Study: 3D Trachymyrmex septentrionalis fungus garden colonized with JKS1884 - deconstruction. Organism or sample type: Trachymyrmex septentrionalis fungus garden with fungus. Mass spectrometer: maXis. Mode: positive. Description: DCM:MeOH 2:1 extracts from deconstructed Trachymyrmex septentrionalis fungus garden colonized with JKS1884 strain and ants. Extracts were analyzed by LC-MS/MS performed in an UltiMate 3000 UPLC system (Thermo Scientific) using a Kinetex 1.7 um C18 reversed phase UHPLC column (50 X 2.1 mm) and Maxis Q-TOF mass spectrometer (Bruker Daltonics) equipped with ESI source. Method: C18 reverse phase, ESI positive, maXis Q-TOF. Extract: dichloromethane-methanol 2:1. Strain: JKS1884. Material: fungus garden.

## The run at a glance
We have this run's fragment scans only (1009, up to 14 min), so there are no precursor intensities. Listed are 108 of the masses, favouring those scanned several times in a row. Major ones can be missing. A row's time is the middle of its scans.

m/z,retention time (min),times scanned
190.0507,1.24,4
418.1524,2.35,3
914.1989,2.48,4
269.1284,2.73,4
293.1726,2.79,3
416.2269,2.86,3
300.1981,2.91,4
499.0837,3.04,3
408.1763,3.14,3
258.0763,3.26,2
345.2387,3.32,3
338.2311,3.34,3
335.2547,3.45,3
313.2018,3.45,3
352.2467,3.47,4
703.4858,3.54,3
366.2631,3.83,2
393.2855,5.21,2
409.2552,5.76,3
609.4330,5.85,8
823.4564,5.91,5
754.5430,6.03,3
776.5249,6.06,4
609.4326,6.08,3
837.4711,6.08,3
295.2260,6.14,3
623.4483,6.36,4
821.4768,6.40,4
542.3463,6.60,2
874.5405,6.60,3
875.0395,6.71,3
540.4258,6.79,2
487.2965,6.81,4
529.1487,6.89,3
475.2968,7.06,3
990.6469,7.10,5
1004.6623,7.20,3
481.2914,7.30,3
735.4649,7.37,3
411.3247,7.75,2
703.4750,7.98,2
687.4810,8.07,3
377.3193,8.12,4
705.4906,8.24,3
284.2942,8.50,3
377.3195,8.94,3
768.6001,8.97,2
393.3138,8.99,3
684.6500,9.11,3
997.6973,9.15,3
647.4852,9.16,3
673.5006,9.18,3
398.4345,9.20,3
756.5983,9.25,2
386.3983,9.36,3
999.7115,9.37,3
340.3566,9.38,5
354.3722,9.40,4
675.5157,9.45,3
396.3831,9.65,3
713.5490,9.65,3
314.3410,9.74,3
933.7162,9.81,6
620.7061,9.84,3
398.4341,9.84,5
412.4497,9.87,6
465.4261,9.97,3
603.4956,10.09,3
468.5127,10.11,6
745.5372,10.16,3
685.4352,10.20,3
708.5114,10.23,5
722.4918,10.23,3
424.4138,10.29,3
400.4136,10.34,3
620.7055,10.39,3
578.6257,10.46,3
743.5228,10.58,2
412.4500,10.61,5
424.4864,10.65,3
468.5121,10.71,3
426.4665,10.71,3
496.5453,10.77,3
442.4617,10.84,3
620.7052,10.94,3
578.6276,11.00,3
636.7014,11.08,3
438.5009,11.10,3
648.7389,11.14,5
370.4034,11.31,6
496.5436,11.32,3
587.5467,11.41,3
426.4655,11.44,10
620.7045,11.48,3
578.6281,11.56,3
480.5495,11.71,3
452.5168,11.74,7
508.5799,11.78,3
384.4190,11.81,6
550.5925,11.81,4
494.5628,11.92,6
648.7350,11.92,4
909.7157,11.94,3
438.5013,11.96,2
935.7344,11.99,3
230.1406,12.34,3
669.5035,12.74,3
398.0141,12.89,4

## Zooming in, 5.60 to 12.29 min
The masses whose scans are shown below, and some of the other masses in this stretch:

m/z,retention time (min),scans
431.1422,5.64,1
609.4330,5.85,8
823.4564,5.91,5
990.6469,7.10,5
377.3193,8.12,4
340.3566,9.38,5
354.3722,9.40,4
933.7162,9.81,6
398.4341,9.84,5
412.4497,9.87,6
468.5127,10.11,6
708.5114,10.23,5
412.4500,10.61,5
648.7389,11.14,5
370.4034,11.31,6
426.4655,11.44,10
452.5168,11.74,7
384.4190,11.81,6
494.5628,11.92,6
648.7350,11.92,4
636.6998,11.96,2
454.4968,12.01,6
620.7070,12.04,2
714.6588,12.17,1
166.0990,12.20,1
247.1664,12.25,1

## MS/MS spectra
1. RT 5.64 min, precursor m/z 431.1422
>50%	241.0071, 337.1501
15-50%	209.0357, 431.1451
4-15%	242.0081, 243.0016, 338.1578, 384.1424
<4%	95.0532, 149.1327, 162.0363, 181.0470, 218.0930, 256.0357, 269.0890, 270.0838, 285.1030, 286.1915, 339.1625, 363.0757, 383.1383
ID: [M+Na]+ of C20H28N2O3S2; a weak lead is bis(methylthio)silvatin, CSC1C(=O)N(C)C(Cc2ccc(OCC=C(C)C)cc2)(SC)C(=O)N1C or something close to it. Estimated probability 0.66.
Peak assignments: 338.1578 = C19H25NNaOS+ (CH3NO2S lost) | 431.1451 = C20H28N2NaO3S2+ (precursor)

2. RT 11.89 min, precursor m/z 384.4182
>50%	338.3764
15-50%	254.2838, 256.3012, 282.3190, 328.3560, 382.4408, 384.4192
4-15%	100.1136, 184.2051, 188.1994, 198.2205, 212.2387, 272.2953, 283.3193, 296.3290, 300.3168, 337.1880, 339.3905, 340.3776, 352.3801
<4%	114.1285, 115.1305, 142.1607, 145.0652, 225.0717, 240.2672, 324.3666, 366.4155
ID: Ion formula probably C25H54NO+. This scan alone may not settle the call.

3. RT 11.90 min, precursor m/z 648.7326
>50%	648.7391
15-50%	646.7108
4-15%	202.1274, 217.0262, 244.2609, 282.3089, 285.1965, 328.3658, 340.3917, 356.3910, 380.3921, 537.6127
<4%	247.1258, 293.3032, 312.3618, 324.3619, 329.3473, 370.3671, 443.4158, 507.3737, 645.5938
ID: Ion formula probably C45H94N+. This scan alone may not settle the call.

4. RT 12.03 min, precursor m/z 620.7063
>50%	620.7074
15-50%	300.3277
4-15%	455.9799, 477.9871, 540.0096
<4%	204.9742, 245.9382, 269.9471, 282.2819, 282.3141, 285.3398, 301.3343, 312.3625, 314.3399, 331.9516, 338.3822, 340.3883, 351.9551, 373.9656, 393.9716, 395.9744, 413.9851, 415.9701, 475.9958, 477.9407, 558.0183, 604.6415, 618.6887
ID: Likely inorganic or metal-containing ion. This scan alone may not settle the call. Estimated probability 0.77.

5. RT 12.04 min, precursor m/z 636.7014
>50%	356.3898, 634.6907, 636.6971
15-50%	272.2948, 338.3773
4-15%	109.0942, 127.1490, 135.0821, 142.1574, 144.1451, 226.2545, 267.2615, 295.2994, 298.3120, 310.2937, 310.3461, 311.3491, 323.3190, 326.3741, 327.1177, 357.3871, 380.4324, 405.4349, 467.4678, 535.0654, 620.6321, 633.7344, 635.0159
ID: Tentative formulas, best first: C43H90NO+, score 0.79. Under C43H90NO+: fragments: 356.3898 C23H50NO+, 298.3120 C19H40NO+, 295.2994 C20H39O+, 272.2948 C17H38NO+, 226.2545 C15H32N+, 127.1490 C9H19+. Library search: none.

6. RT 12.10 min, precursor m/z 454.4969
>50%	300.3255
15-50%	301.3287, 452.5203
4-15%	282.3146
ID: Ion formula probably C30H64NO+. This scan alone may not settle the call.

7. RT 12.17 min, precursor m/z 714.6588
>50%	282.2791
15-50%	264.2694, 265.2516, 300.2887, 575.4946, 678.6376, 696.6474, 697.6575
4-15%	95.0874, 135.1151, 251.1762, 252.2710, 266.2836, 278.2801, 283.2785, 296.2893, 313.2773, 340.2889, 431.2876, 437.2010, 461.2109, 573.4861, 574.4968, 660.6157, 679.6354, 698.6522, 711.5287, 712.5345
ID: The ion is C43H88NO6+. This scan alone may not settle the call.

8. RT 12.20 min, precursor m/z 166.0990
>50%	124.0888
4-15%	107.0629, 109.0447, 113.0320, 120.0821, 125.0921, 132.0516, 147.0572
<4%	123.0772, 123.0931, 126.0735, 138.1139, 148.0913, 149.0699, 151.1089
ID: Losses from the precursor: C2H2O to 124.0888. Tentative formulas, best first: C6H17NO2P+, score 0.09. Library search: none.

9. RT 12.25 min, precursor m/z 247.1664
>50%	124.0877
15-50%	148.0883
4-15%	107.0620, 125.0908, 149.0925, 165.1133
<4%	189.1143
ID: Ion formula probably C12H19N6+. Estimated probability 0.74.
Peak assignments: 124.0877 = C6H10N3+ | 148.0883 = C8H10N3+ (C4H9N3 lost) | 165.1133 = C8H13N4+ (C4H6N2 lost)

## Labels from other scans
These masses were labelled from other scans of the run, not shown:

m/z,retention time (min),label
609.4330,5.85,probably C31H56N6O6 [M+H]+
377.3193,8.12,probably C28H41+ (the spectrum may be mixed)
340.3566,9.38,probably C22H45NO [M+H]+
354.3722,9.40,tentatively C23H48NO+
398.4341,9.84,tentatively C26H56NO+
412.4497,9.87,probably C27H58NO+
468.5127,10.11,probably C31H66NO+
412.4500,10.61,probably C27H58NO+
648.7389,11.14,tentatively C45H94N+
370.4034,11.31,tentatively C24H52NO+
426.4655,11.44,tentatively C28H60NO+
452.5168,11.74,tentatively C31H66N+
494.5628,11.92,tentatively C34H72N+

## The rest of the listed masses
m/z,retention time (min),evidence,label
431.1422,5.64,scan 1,"tentatively bis(methylthio)silvatin or an isomer, C20H28N2O3S2 [M+Na]+"
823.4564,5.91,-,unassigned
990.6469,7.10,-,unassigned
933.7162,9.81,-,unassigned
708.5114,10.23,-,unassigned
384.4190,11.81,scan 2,tentatively C25H54NO+
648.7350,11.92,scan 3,tentatively C45H94N+
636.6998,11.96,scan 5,unassigned
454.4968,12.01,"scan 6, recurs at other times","tentatively C30H64NO+ (perhaps background, or a peak's tail)"
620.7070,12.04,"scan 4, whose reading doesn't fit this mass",unassigned
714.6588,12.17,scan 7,probably C43H88NO6+
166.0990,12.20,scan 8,unassigned
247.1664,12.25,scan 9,tentatively C12H19N6+